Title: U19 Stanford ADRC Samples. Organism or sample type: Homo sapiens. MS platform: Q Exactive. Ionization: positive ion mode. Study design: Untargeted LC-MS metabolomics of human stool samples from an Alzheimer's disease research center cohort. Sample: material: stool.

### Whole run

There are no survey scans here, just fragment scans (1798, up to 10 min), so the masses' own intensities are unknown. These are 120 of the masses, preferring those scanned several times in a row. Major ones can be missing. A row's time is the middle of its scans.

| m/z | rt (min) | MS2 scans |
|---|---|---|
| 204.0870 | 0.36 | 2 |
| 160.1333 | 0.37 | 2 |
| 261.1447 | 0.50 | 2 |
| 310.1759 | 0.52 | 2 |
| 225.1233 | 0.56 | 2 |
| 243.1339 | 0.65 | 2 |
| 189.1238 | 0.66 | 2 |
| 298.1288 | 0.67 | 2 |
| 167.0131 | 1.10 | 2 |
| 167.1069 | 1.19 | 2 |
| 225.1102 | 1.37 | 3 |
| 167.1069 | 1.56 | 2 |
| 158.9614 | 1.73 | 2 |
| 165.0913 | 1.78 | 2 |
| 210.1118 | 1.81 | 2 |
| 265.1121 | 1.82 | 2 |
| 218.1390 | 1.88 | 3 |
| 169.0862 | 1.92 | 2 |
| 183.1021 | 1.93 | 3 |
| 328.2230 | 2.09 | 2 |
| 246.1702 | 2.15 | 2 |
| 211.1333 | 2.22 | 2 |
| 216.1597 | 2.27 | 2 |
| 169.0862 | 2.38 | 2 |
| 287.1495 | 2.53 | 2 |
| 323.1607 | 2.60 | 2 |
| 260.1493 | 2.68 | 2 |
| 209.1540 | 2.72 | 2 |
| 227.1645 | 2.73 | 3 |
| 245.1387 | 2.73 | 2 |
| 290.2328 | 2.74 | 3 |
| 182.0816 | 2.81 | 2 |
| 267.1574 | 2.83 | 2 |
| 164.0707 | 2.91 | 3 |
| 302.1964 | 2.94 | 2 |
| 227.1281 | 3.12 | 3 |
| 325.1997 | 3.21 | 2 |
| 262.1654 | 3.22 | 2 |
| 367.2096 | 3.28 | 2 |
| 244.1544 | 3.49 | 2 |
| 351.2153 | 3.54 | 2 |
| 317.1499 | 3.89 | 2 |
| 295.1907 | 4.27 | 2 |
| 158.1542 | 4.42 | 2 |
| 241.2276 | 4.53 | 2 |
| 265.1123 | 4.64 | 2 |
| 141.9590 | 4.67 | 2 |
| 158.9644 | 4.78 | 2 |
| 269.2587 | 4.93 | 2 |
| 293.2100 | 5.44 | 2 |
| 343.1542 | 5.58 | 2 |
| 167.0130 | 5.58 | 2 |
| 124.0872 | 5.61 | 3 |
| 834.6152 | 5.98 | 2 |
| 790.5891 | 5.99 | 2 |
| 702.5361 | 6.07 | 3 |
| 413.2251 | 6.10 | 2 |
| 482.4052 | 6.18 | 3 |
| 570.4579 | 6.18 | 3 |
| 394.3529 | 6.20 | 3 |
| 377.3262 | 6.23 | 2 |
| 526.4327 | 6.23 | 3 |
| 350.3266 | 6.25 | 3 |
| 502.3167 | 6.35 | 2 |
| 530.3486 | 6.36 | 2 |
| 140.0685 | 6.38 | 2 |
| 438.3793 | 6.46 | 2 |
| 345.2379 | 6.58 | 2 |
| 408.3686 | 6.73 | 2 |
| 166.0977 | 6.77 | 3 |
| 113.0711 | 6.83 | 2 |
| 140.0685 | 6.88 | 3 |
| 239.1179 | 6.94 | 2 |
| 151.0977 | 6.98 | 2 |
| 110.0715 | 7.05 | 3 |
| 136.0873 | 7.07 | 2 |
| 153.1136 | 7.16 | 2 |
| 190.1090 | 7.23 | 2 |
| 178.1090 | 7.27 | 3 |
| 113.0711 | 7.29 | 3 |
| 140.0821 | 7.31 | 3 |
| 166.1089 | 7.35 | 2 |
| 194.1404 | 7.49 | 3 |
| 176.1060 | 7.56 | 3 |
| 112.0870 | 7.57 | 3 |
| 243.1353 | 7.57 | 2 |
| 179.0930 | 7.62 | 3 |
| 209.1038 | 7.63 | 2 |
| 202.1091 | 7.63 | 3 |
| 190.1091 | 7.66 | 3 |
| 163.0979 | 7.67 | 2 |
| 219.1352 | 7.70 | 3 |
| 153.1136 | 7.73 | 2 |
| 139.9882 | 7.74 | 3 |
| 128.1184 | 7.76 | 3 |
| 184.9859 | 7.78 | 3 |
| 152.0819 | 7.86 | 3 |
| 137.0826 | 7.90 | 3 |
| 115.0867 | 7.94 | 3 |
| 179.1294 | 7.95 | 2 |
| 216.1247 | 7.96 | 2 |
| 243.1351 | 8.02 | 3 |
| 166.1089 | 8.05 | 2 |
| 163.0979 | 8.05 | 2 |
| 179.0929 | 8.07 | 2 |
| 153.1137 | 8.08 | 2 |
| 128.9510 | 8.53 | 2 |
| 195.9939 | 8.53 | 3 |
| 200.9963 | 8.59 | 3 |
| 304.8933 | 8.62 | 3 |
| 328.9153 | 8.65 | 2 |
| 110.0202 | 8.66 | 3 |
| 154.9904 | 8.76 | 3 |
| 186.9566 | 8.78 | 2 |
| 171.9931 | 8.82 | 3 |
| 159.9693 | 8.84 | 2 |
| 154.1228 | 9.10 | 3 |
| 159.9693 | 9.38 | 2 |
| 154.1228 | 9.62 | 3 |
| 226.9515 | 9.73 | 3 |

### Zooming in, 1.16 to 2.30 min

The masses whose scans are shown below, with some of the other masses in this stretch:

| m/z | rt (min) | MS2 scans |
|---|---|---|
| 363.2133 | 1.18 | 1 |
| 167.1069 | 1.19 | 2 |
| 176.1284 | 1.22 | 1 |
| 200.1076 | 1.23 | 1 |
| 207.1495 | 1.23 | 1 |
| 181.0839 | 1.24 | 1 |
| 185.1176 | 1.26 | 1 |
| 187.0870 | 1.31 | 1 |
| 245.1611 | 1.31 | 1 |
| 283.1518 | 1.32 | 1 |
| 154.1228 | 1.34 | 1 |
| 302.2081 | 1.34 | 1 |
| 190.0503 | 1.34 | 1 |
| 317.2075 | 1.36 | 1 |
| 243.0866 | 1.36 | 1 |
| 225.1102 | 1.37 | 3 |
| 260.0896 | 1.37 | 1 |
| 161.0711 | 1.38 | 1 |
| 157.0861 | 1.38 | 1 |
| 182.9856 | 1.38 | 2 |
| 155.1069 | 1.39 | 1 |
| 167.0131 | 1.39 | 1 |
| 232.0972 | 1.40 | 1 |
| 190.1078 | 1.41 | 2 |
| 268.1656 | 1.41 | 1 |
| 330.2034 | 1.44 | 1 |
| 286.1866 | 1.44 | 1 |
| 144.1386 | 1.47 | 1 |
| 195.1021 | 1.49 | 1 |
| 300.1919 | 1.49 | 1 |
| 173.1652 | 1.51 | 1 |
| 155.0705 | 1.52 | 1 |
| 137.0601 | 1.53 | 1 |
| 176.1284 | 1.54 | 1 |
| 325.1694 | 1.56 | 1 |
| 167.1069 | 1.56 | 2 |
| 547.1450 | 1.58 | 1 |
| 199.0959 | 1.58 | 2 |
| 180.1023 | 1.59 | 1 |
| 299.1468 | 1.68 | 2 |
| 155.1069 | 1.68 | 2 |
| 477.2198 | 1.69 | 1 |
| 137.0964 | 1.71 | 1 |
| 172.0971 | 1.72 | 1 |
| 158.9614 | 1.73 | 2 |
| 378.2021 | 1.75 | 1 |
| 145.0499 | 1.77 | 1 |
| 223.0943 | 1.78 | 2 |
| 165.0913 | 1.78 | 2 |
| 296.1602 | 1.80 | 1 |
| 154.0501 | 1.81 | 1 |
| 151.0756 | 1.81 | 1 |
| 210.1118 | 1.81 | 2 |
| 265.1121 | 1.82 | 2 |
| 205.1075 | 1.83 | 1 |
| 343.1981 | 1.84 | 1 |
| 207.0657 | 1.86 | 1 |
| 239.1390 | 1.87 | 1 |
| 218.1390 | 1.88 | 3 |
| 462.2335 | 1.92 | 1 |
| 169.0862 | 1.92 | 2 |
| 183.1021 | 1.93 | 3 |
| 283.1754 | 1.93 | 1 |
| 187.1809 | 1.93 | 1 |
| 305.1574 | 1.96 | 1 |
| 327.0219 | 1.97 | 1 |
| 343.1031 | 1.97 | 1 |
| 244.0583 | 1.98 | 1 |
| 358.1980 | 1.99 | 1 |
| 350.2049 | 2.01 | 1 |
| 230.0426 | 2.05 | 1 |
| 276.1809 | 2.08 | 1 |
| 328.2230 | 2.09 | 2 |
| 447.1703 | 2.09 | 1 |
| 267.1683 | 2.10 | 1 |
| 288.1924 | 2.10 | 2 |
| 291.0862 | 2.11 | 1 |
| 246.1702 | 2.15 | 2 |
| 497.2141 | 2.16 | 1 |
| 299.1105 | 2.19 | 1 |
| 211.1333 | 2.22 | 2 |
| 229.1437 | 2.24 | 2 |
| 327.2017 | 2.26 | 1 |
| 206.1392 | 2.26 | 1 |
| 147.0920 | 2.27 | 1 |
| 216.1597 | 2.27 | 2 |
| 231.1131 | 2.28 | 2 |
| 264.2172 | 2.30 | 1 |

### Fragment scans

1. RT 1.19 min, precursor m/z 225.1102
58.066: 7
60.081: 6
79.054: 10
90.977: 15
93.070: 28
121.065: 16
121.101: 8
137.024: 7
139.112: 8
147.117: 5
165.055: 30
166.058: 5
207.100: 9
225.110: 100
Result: Likely formula C10H18O4 ([M+Na]+, ion C10H18NaO4+). (p = 0.78).
Peaks: m/z 79.054 C6H7+; m/z 93.070 C7H9+; m/z 121.065 C8H9O+; m/z 121.101 C9H13+; m/z 139.112 C9H15O+ (loss of CH3NaO3); m/z 207.100 C10H16NaO3+ (loss of H2O); m/z 225.110 C10H18NaO4+ precursor

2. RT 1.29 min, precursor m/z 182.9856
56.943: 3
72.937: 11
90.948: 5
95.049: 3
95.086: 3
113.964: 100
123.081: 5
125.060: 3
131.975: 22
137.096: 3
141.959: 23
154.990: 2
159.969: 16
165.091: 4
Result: Likely inorganic or metal-containing ion. (p = 0.80)

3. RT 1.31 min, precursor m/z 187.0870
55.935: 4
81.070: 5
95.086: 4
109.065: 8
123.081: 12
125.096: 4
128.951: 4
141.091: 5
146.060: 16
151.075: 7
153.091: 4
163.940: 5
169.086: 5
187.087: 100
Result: Tentative composition C11H11N2O+.

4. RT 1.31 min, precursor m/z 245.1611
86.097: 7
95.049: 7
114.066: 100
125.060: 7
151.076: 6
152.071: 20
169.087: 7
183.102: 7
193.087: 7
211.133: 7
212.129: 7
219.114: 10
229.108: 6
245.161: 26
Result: Tentative composition C10H21N4O3+. This spectrum alone may not be enough to confirm it. (p = 0.70).
Peaks: m/z 86.097 C5H12N+ (loss of C5H9N3O3); m/z 95.049 C6H7O+ (loss of C4H14N4O2); m/z 114.066 C4H8N3O+ (loss of C6H13NO2); m/z 125.060 C7H9O2+ (loss of C3H12N4O); m/z 152.071 C8H10NO2+; m/z 245.161 C10H21N4O3+ precursor

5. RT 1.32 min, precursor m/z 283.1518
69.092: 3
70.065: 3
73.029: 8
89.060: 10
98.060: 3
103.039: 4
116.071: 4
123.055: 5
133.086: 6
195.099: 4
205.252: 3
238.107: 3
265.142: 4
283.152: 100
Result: Losses from the precursor: H2O to 265.142. Low-mass fragments fit 133.086 C6H13O3+, 123.055 C6H7N2O+, 116.071 C5H10NO2+, 103.039 C4H7O3+, 98.060 C5H8NO+, 89.060 C4H9O2+, 73.029 C3H5O2+, 70.065 C4H8N+. Ranked ion formulas (unconfirmed): C11H19N6O3+, score 0.47.

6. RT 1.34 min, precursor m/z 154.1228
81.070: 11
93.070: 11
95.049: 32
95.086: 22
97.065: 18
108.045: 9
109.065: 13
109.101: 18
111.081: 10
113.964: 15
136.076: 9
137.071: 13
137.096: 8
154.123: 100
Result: Ion formula C9H16NO+; adduct and structure open. Possibly formed in the source. (p = 0.99).
Peaks: m/z 81.070 C6H9+ (loss of C3H7NO); m/z 93.070 C7H9+ (loss of C2H7NO); m/z 95.049 C6H7O+ (loss of C3H9N); m/z 95.086 C7H11+ (loss of C2H5NO); m/z 97.065 C6H9O+ (loss of C3H7N); m/z 109.065 C7H9O+ (loss of C2H7N); m/z 109.101 C8H13+ (loss of CH3NO); m/z 111.081 C7H11O+ (loss of C2H5N); m/z 137.096 C9H13O+ (loss of NH3); m/z 154.123 C9H16NO+ precursor

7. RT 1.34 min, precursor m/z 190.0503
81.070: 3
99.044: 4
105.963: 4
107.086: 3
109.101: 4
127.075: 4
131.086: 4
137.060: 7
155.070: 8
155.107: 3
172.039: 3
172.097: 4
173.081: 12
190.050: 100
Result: Tentative composition C10H8NO3+. This ion alone may not settle the call.

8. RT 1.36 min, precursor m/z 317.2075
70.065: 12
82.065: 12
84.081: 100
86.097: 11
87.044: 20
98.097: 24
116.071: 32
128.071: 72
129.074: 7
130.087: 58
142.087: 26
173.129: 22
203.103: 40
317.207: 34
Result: Likely formula C15H28N2O5 ([M+H]+, ion C15H29N2O5+). (p = 0.87).
Peaks: m/z 70.065 C4H8N+; m/z 82.065 C5H8N+; m/z 84.081 C5H10N+; m/z 86.097 C5H12N+; m/z 87.044 C4H7O2+; m/z 98.097 C6H12N+; m/z 116.071 C5H10NO2+; m/z 128.071 C6H10NO2+ (loss of C9H19NO3); m/z 130.087 C6H12NO2+ (loss of C9H17NO3); m/z 142.087 C7H12NO2+ (loss of C8H17NO3); m/z 173.129 C8H17N2O2+ (loss of C7H12O3); m/z 203.103 C8H15N2O4+ (loss of C7H14O); m/z 317.207 C15H29N2O5+ precursor

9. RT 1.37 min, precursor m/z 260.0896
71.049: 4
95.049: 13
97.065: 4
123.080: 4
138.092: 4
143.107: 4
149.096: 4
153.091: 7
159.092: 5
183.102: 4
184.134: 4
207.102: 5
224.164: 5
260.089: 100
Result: Tentatively Ethopabate, CCOc1cc(NC(C)=O)ccc1C(=O)OC (C12H15NO4, [M+Na]+). (p = 0.58). Likely class: Benzene and substituted derivatives.
Peaks: m/z 71.049 C4H7O+ (loss of C8H8NNaO3); m/z 95.049 C6H7O+ (loss of C6H8NNaO3); m/z 97.065 C6H9O+ (loss of C6H6NNaO3); m/z 123.080 C8H11O+ (loss of C4H4NNaO3); m/z 138.092 C8H12NO+ (loss of C4H3NaO3); m/z 149.096 C10H13O+ (loss of C2H2NNaO3); m/z 153.091 C9H13O2+ (loss of C3H2NNaO2); m/z 183.102 C10H15O3+ (loss of C2NNaO); m/z 207.102 C12H15O3+ (loss of NNaO); m/z 260.089 C12H15NNaO4+ precursor
Candidates for C12H15NO4 [M+Na]+, with the chance of each: Ethopabate, CCOc1cc(NC(C)=O)ccc1C(=O)OC (58%); something else (42%)

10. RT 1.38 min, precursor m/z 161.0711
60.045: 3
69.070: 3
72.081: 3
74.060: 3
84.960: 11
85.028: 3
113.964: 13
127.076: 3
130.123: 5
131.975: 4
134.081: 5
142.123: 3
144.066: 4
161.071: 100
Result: Low-mass fragments fit 69.070 C5H9+.

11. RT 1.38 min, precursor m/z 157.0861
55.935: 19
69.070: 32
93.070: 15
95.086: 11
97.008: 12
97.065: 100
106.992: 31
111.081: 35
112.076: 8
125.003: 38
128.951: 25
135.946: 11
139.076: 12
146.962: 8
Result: Likely formula C8H12O3 ([M+H]+, ion C8H13O3+). (p = 0.75).
Peaks: m/z 69.070 C5H9+ (loss of C3H4O3); m/z 93.070 C7H9+ (loss of CH2O2 + H2O); m/z 95.086 C7H11+ (loss of CH2O3); m/z 97.065 C6H9O+ (loss of C2H4O2); m/z 111.081 C7H11O+ (loss of CH2O2); m/z 139.076 C8H11O2+ (loss of H2O)

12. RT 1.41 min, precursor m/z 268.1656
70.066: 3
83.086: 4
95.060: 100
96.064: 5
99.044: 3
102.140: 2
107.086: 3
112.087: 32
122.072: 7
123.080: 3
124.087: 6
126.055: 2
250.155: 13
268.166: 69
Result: Likely formula C13H21N3O3 ([M+H]+, ion C13H22N3O3+). (p = 0.97).
Peaks: m/z 83.086 C6H11+ (loss of C7H11N3O3); m/z 95.060 C5H7N2+ (loss of C8H15NO3); m/z 112.087 C5H10N3+ (loss of C8H12O3); m/z 122.072 C6H8N3+ (loss of C7H14O3); m/z 124.087 C6H10N3+ (loss of C7H12O3); m/z 250.155 C13H20N3O2+ (loss of H2O); m/z 268.166 C13H22N3O3+ precursor
Candidates for C13H21N3O3 [M+H]+, with the chance of each: O=C(O)CCCCCCC(=O)NCCc1cnc[nH]1 (in silico) (18%); something else (82%)

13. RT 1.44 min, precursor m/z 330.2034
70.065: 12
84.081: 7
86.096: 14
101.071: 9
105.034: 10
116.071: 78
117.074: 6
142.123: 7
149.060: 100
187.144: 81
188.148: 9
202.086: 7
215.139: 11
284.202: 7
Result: Likely formula C15H27N3O5 ([M+H]+, ion C15H28N3O5+). (p = 0.98).
Peaks: m/z 70.065 C4H8N+; m/z 84.081 C5H10N+; m/z 86.096 C5H12N+; m/z 101.071 C4H9N2O+; m/z 105.034 C7H5O+; m/z 116.071 C5H10NO2+; m/z 142.123 C8H16NO+ (loss of C7H12N2O4); m/z 149.060 C9H9O2+; m/z 187.144 C9H19N2O2+ (loss of C6H9NO3); m/z 202.086 C12H12NO2+; m/z 215.139 C10H19N2O3+ (loss of C5H9NO2)
Candidates for C15H27N3O5 [M+H]+, with the chance of each: Thr-Ile-Pro, CCC(C)C(NC(=O)C(N)C(C)O)C(=O)N1CCCC1C(=O)O (8%); Thr-Leu-Pro, CC(C)CC(NC(=O)C(N)C(C)O)C(=O)N1CCCC1C(=O)O (4%); something else (88%)

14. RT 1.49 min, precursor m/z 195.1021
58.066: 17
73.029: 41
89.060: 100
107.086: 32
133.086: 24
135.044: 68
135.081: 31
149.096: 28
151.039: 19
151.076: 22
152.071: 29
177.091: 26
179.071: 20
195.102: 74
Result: Ion formula C11H15O3+; adduct and structure open. (p = 1.00).
Peaks: m/z 73.029 C3H5O2+ (loss of C8H10O); m/z 107.086 C8H11+ (loss of C3H4O3); m/z 135.044 C8H7O2+ (loss of C3H8O); m/z 135.081 C9H11O+ (loss of C2H4O2); m/z 149.096 C10H13O+ (loss of CH2O2); m/z 151.039 C8H7O3+ (loss of C3H8); m/z 151.076 C9H11O2+ (loss of C2H4O); m/z 177.091 C11H13O2+ (loss of H2O); m/z 179.071 C10H11O3+ (loss of CH4); m/z 195.102 C11H15O3+ precursor

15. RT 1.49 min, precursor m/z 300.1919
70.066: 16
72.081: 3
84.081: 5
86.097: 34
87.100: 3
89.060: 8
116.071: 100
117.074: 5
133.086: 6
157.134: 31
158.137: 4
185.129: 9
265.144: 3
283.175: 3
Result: Likely formula C14H25N3O4 ([M+H]+, ion C14H26N3O4+). (p = 0.97).
Peaks: m/z 70.066 C4H8N+; m/z 84.081 C5H10N+; m/z 86.097 C5H12N+; m/z 116.071 C5H10NO2+ (loss of C9H16N2O2); m/z 157.134 C8H17N2O+ (loss of C6H9NO3); m/z 185.129 C9H17N2O2+ (loss of C5H9NO2)
Candidates for C14H25N3O4 [M+H]+, with the chance of each: Ala-Ile-Pro, CCC(C)C(NC(=O)C(C)N)C(=O)N1CCCC1C(=O)O (50%); Ala-Leu-Pro, CC(C)CC(NC(=O)C(C)N)C(=O)N1CCCC1C(=O)O (4%); Leu-Ala-Pro, CC(C)CC(N)C(=O)NC(C)C(=O)N1CCCC1C(=O)O (3%); something else (43%)

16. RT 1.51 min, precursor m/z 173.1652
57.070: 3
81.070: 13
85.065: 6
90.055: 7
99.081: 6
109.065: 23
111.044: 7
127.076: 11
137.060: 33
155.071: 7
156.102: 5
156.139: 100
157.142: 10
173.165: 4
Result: Likely formula C9H20N2O ([M+H]+, ion C9H21N2O+). (p = 0.84).
Peaks: m/z 81.070 C6H9+; m/z 85.065 C5H9O+ (loss of C4H12N2); m/z 99.081 C6H11O+ (loss of C3H10N2); m/z 156.139 C9H18NO+ (loss of NH3); m/z 173.165 C9H21N2O+ precursor

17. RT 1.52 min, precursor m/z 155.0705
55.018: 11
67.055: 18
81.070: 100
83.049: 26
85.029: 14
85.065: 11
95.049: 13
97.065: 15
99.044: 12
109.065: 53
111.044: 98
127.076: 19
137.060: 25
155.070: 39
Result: Level 3: related to the [M+H]+ ion of 2-(hydroxymethyl)benzoic acid, O=C(O)c1ccccc1CO, with +H2 (+2.0157 Da). (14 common, 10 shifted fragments) Likely C8H10O3, observed as [M+H]+. The scaffold is a hypothesis.
Peaks: m/z 55.018 C3H3O+ (loss of C5H8O2); m/z 67.055 C5H7+ (loss of C3H4O3); m/z 81.070 C6H9+ (loss of C2H2O3); m/z 83.049 C5H7O+ (loss of C3H4O2); m/z 85.029 C4H5O2+ (loss of C4H6O); m/z 85.065 C5H9O+ (loss of C3H2O2); m/z 95.049 C6H7O+ (loss of C2H4O2); m/z 97.065 C6H9O+ (loss of C2H2O2); m/z 99.044 C5H7O2+ (loss of C3H4O); m/z 109.065 C7H9O+ (loss of CH2O2); m/z 111.044 C6H7O2+ (loss of C2H4O); m/z 127.076 C7H11O2+ (loss of CO); m/z 137.060 C8H9O2+ (loss of H2O); m/z 155.070 C8H11O3+ precursor

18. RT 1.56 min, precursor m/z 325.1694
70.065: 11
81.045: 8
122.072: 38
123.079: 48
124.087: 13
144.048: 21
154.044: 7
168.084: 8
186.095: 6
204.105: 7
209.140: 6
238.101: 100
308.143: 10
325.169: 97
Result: Ion C15H25N4O2S+; neutral C15H24N4O2S, RDBE 6; structure open.
Peaks: m/z 70.065 C4H8N+; m/z 81.045 C4H5N2+; m/z 122.072 C6H8N3+; m/z 123.079 C6H9N3+•; m/z 124.087 C6H10N3+; m/z 144.048 C6H10NOS+ (loss of C9H15N3O); m/z 154.044 C6H8N3S+ (loss of C9H17NO2); m/z 168.084 C9H14NS+ (loss of C6H11N3O2); m/z 186.095 C9H16NOS+ (loss of C6H9N3O); m/z 204.105 C9H18NO2S+ (loss of C6H7N3); m/z 209.140 C10H17N4O+ (loss of C5H8OS); m/z 238.101 C11H16N3OS+ (loss of C4H9NO); m/z 308.143 C15H22N3O2S+ (loss of NH3); m/z 325.169 C15H25N4O2S+ precursor

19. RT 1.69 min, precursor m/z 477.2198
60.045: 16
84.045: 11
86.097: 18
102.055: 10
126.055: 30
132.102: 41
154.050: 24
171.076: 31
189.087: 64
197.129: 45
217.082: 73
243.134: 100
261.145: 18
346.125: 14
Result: Likely formula C19H32N4O10 ([M+H]+, ion C19H33N4O10+). (p = 0.97).
Peaks: m/z 60.045 C2H6NO+; m/z 84.045 C4H6NO+; m/z 86.097 C5H12N+; m/z 102.055 C4H8NO2+; m/z 126.055 C6H8NO2+; m/z 132.102 C6H14NO2+; m/z 154.050 C7H8NO3+; m/z 171.076 C7H11N2O3+; m/z 189.087 C7H13N2O4+; m/z 197.129 C10H17N2O2+; m/z 217.082 C8H13N2O5+; m/z 243.134 C11H19N2O4+; m/z 261.145 C11H21N2O5+; m/z 346.125 C13H20N3O8+ (loss of C6H13NO2)

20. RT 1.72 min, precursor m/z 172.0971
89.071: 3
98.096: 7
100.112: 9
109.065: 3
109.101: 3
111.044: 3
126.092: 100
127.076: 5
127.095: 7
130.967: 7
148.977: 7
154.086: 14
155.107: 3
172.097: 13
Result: Ion formula C8H14NO3+; adduct and structure open. (p = 0.99).
Peaks: m/z 98.096 C6H12N+ (loss of C2H2O3); m/z 100.112 C6H14N+ (loss of C2O3); m/z 126.092 C7H12NO+ (loss of CH2O2); m/z 127.076 C7H11O2+ (loss of CH3NO); m/z 154.086 C8H12NO2+ (loss of H2O); m/z 172.097 C8H14NO3+ precursor

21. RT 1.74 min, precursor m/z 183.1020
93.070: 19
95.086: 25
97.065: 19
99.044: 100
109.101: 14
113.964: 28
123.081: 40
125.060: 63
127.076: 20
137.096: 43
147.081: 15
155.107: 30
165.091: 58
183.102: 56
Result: Ion formula C10H15O3+; adduct and structure open. (p = 1.00).
Peaks: m/z 93.070 C7H9+ (loss of C3H6O3); m/z 95.086 C7H11+ (loss of C3H4O3); m/z 97.065 C6H9O+ (loss of C4H6O2); m/z 99.044 C5H7O2+ (loss of C5H8O); m/z 109.101 C8H13+ (loss of C2H2O3); m/z 123.081 C8H11O+ (loss of C2H4O2); m/z 125.060 C7H9O2+ (loss of C3H6O); m/z 127.076 C7H11O2+ (loss of C3H4O); m/z 137.096 C9H13O+ (loss of CH2O2); m/z 147.081 C10H11O+ (loss of 2 H2O); m/z 155.107 C9H15O2+ (loss of CO); m/z 165.091 C10H13O2+ (loss of H2O); m/z 183.102 C10H15O3+ precursor

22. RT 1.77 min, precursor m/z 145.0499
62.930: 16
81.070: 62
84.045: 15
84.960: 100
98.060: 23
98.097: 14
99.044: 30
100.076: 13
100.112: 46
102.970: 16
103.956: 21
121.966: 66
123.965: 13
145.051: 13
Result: Ion formula C6H9O4+; adduct and structure open. Some main peaks are unassigned, so the spectrum may be mixed.

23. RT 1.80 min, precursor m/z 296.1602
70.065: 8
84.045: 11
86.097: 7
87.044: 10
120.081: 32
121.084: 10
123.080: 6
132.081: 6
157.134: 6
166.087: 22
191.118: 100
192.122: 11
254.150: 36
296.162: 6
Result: Tentative composition C14H22N3O4+. (p = 0.66).
Peaks: m/z 70.065 C4H8N+; m/z 84.045 C4H6NO+; m/z 86.097 C5H12N+; m/z 87.044 C4H7O2+; m/z 120.081 C8H10N+ (loss of C6H12N2O4); m/z 123.080 C8H11O+ (loss of C6H11N3O3); m/z 132.081 C9H10N+ (loss of C5H12N2O4); m/z 157.134 C8H17N2O+ (loss of C6H5NO3); m/z 166.087 C9H12NO2+ (loss of C5H10N2O2); m/z 191.118 C11H15N2O+ (loss of C3H7NO3); m/z 254.150 C12H20N3O3+ (loss of C2H2O); m/z 296.162 C14H22N3O4+ precursor
Candidates for C14H18N2O4 [M+NH4]+, with the chance of each: 2-(2-acetamidopropanoylamino)-3-phenylpropanoic acid, CC(=O)NC(C)C(=O)NC(Cc1ccccc1)C(=O)O (15%); something else (85%)

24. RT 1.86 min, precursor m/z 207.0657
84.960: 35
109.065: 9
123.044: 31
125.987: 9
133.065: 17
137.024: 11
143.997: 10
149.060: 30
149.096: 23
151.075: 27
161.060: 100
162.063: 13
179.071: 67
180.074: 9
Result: Ion formula C11H11O4+; adduct and structure open. (p = 1.00).
Peaks: m/z 109.065 C7H9O+ (loss of C4H2O3); m/z 123.044 C7H7O2+ (loss of C4H4O2); m/z 133.065 C9H9O+ (loss of C2H2O3); m/z 137.024 C7H5O3+ (loss of C4H6O); m/z 149.060 C9H9O2+ (loss of C2H2O2); m/z 151.075 C9H11O2+ (loss of C2O2); m/z 161.060 C10H9O2+ (loss of CH2O2); m/z 179.071 C10H11O3+ (loss of CO)

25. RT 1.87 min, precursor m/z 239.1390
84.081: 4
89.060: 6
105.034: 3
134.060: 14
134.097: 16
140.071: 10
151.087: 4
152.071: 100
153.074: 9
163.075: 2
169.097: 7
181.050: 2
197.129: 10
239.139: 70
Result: Ion formula C12H19N2O3+; adduct and structure open. (p = 0.93).
Peaks: m/z 134.060 C8H8NO+ (loss of C4H11NO2); m/z 134.097 C9H12N+ (loss of C3H7NO3); m/z 140.071 C7H10NO2+ (loss of C5H9NO); m/z 151.087 C8H11N2O+ (loss of C4H8O2); m/z 152.071 C8H10NO2+ (loss of C4H9NO); m/z 169.097 C8H13N2O2+ (loss of C4H6O); m/z 197.129 C10H17N2O2+ (loss of C2H2O); m/z 239.139 C12H19N2O3+ precursor
Candidates for C12H18N2O3 [M+H]+, with the chance of each: CC(=O)NC(CCCCn1cccc1)C(=O)O (in silico) (13%); CCCC(=O)NCc1c(O)c(=O)cc(C)n1C (5%); something else (82%)

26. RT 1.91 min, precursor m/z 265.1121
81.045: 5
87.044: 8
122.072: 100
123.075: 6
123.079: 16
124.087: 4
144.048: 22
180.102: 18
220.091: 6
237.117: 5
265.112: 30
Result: Ion formula C12H17N4OS+; adduct and structure open. (p = 1.00). Likely class: Diazines.
Peaks: m/z 81.045 C4H5N2+ (loss of C8H12N2OS); m/z 122.072 C6H8N3+ (loss of C6H9NOS); m/z 123.079 C6H9N3+•; m/z 144.048 C6H10NOS+ (loss of C6H7N3); m/z 220.091 C11H14N3S+ (loss of CH3NO); m/z 237.117 C11H17N4S+ (loss of CO); m/z 265.112 C12H17N4OS+ precursor

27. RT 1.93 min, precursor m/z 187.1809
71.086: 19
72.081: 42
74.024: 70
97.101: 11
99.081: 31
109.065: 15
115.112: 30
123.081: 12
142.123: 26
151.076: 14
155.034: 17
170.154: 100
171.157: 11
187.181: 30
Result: Likely formula C10H22N2O ([M+H]+, ion C10H23N2O+). (p = 0.85).
Peaks: m/z 71.086 C5H11+ (loss of C5H12N2O); m/z 72.081 C4H10N+ (loss of C6H13NO); m/z 97.101 C7H13+ (loss of C3H10N2O); m/z 99.081 C6H11O+ (loss of C4H12N2); m/z 115.112 C7H15O+ (loss of C3H8N2); m/z 142.123 C8H16NO+ (loss of C2H7N); m/z 170.154 C10H20NO+ (loss of NH3); m/z 187.181 C10H23N2O+ precursor

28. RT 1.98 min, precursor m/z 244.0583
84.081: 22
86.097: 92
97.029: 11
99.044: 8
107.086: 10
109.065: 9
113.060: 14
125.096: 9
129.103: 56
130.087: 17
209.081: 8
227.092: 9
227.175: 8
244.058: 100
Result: Tentative composition C11H11NNaO4+. This ion alone may not settle the call. Some main peaks are unassigned, so the spectrum may be mixed.

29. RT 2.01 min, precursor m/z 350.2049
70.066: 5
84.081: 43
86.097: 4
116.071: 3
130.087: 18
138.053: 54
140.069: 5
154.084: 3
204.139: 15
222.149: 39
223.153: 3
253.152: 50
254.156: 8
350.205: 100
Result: Likely formula C16H29N3O4 ([M+Na]+, ion C16H29N3NaO4+). (p = 0.98).
Peaks: m/z 70.066 C4H8N+; m/z 84.081 C5H10N+; m/z 86.097 C5H12N+; m/z 116.071 C5H10NO2+; m/z 130.087 C6H12NO2+; m/z 138.053 C5H9NNaO2+; m/z 140.069 C5H11NNaO2+; m/z 154.084 C6H13NNaO2+ (loss of C10H16N2O2); m/z 204.139 C13H18NO+; m/z 222.149 C13H20NO2+ (loss of C3H9N2NaO2); m/z 253.152 C11H22N2NaO3+ (loss of C5H7NO); m/z 350.205 C16H29N3NaO4+ precursor

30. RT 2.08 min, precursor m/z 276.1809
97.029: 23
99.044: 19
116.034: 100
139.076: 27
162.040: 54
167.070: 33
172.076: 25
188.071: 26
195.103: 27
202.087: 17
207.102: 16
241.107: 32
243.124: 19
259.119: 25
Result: Tentative composition C13H26NO5+. (p = 0.65).
Peaks: m/z 97.029 C5H5O2+; m/z 99.044 C5H7O2+ (loss of C8H19NO3); m/z 139.076 C8H11O2+; m/z 162.040 C5H8NO5+ (loss of C8H18); m/z 195.103 C11H15O3+

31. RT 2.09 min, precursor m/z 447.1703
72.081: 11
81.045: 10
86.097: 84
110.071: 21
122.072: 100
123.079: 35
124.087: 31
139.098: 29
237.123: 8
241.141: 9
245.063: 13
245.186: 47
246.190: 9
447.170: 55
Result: Ranked ion formulas (unconfirmed): C21H27N4O5S+, score 0.65. Top candidate: [M+H]+ of C21H26N4O5S. Under C21H27N4O5S+: peaks explained: 245.063 C14H13O2S+, 237.123 C12H17N2O3+, 139.098 C6H11N4+, 124.087 C6H10N3+, 122.072 C6H8N3+, 110.071 C5H8N3+, 86.097 C5H12N+, 81.045 C4H5N2+, 72.081 C4H10N+.

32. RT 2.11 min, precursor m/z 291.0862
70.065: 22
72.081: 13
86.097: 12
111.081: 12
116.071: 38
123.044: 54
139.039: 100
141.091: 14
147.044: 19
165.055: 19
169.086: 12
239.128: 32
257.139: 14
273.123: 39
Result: Low-mass fragments fit 169.086 C9H13O3+, 141.091 C8H13O2+, 139.039 C7H7O3+, 123.044 C7H7O2+, 116.071 C5H10NO2+, 111.081 C7H11O+, 86.097 C5H12N+, 72.081 C4H10N+, 70.065 C4H8N+.

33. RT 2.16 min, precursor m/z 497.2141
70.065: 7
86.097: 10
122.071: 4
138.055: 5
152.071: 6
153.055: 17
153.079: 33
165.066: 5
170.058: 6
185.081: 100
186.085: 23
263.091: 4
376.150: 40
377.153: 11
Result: Low-mass fragments fit 153.055 C8H9O3+, 152.071 C8H10NO2+, 86.097 C5H12N+, 70.065 C4H8N+.

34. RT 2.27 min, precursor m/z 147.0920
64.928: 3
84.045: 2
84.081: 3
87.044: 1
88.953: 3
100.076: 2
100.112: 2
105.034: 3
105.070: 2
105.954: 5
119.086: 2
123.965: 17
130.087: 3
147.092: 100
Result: Tentative composition C9H11N2+. Possibly formed in the source.

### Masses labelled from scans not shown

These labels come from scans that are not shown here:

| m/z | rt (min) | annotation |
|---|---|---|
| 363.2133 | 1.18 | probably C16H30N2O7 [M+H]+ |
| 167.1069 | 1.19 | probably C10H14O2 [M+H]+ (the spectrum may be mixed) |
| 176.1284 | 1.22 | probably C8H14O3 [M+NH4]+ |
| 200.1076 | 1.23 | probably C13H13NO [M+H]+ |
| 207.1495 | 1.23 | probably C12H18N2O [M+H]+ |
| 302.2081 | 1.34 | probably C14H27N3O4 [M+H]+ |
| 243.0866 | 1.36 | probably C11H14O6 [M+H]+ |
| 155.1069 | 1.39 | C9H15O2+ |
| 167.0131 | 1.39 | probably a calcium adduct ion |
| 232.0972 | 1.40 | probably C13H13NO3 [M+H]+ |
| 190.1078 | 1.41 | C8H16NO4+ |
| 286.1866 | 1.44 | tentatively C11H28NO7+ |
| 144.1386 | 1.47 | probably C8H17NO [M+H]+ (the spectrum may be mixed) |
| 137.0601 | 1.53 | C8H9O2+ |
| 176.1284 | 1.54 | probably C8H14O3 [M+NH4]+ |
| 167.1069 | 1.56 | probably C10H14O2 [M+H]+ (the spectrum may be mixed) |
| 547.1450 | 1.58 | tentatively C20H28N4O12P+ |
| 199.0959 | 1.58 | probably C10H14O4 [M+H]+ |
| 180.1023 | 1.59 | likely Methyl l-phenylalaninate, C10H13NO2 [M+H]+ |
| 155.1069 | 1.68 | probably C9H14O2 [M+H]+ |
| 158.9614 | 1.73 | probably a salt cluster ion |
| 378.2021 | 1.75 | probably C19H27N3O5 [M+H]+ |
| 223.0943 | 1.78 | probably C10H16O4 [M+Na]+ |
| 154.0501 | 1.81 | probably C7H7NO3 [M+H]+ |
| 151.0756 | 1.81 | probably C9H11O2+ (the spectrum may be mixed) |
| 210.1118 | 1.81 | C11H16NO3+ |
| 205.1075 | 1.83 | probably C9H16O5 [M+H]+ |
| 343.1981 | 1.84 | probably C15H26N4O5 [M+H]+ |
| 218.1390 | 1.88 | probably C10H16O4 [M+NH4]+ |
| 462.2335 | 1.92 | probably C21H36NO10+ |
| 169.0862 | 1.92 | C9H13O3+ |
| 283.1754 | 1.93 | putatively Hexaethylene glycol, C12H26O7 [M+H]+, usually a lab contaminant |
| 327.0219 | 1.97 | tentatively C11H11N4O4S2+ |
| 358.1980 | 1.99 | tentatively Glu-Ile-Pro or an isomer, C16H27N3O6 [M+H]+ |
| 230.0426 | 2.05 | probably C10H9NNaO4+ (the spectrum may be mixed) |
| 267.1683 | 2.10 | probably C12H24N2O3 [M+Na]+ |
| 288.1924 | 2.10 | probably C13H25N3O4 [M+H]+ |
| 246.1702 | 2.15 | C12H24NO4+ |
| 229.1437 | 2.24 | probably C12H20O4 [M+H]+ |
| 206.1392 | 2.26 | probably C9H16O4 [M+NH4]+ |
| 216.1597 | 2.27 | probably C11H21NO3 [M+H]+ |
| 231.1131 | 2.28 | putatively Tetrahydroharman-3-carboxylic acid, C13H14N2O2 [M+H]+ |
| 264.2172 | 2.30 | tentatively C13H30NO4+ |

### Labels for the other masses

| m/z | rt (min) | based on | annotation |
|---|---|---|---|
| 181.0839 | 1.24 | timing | probably [M+Na]+ of the molecule that gives 176.1284 (C8H14O3) |
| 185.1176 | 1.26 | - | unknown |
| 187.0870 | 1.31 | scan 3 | tentatively C11H11N2O+ |
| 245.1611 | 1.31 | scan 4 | tentatively C10H21N4O3+ |
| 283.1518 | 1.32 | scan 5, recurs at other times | unknown (perhaps background, or a peak's tail) |
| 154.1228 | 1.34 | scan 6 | C9H16NO+ |
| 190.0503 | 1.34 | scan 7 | tentatively C10H8NO3+ |
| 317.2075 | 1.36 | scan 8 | probably C15H28N2O5 [M+H]+ |
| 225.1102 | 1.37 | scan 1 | probably C10H18O4 [M+Na]+ |
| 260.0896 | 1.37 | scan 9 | tentatively Ethopabate, C12H15NO4 [M+Na]+ |
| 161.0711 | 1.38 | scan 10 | unknown |
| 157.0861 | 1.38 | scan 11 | probably C8H12O3 [M+H]+ |
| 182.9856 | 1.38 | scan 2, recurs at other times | probably an inorganic or metal-containing ion (perhaps background, or a peak's tail) |
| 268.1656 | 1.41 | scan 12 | probably C13H21N3O3 [M+H]+ |
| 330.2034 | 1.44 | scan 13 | probably C15H27N3O5 [M+H]+ |
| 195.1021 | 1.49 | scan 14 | C11H15O3+ |
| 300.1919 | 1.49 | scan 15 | probably C14H25N3O4 [M+H]+ |
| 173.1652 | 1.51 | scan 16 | probably C9H20N2O [M+H]+ |
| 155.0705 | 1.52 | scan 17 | probably C8H10O3 [M+H]+ |
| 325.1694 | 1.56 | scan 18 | C15H25N4O2S+ |
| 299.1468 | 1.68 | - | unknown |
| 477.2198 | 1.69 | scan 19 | probably C19H32N4O10 [M+H]+ |
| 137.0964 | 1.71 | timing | probably [M+H-H2O]+ of the molecule that gives 155.1069 (C9H14O2) |
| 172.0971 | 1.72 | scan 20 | C8H14NO3+ |
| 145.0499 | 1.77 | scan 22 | probably C6H9O4+ (the spectrum may be mixed) |
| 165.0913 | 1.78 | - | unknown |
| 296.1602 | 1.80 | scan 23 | tentatively C14H22N3O4+ |
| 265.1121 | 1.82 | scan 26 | C12H17N4OS+ |
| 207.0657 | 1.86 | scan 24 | C11H11O4+ |
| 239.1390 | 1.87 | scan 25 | C12H19N2O3+ |
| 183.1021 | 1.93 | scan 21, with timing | probably [M+H-H2O]+ of the molecule that gives 218.1390 (C10H16O4) |
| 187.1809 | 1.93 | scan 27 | probably C10H22N2O [M+H]+ |
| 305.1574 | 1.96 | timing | probably [M+Na]+ of the molecule that gives 283.1754 (putatively Hexaethylene glycol), usually a lab contaminant |
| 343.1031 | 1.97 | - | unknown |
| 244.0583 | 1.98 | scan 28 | tentatively C11H11NNaO4+ (the spectrum may be mixed) |
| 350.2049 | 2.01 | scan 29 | probably C16H29N3O4 [M+Na]+ |
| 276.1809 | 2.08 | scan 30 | tentatively C13H26NO5+ |
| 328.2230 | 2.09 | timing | probably [M+H]+ of the molecule that gives 350.2049 (C16H29N3O4) |
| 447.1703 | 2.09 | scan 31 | unknown |
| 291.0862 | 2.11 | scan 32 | unknown |
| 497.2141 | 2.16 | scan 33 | unknown |
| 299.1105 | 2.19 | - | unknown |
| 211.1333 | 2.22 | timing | probably [M+H-H2O]+ of the molecule that gives 229.1437 (C12H20O4) |
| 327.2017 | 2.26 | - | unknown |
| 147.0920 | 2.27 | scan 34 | tentatively C9H11N2+ |

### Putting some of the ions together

- At 1.22 min, 2 masses probably come from one molecule, C8H14O3: 176.1284 [M+NH4]+ and 181.0839 [M+Na]+.
- At 1.68 min, 2 masses probably come from one molecule, C9H14O2: 155.1069 [M+H]+ and 137.0964 [M+H-H2O]+.
- At 1.88 min, 2 masses probably come from one molecule, C10H16O4: 218.1390 [M+NH4]+ and 183.1021 [M+H-H2O]+.
- At 1.93 min, 2 masses probably come from one molecule, putatively Hexaethylene glycol (C12H26O7), usually a lab contaminant: 283.1754 [M+H]+ and 305.1574 [M+Na]+.
- At 2.01 min, 2 masses probably come from one molecule, C16H29N3O4: 350.2049 [M+Na]+ and 328.2230 [M+H]+.
- At 2.24 min, 2 masses probably come from one molecule, C12H20O4: 229.1437 [M+H]+ and 211.1333 [M+H-H2O]+.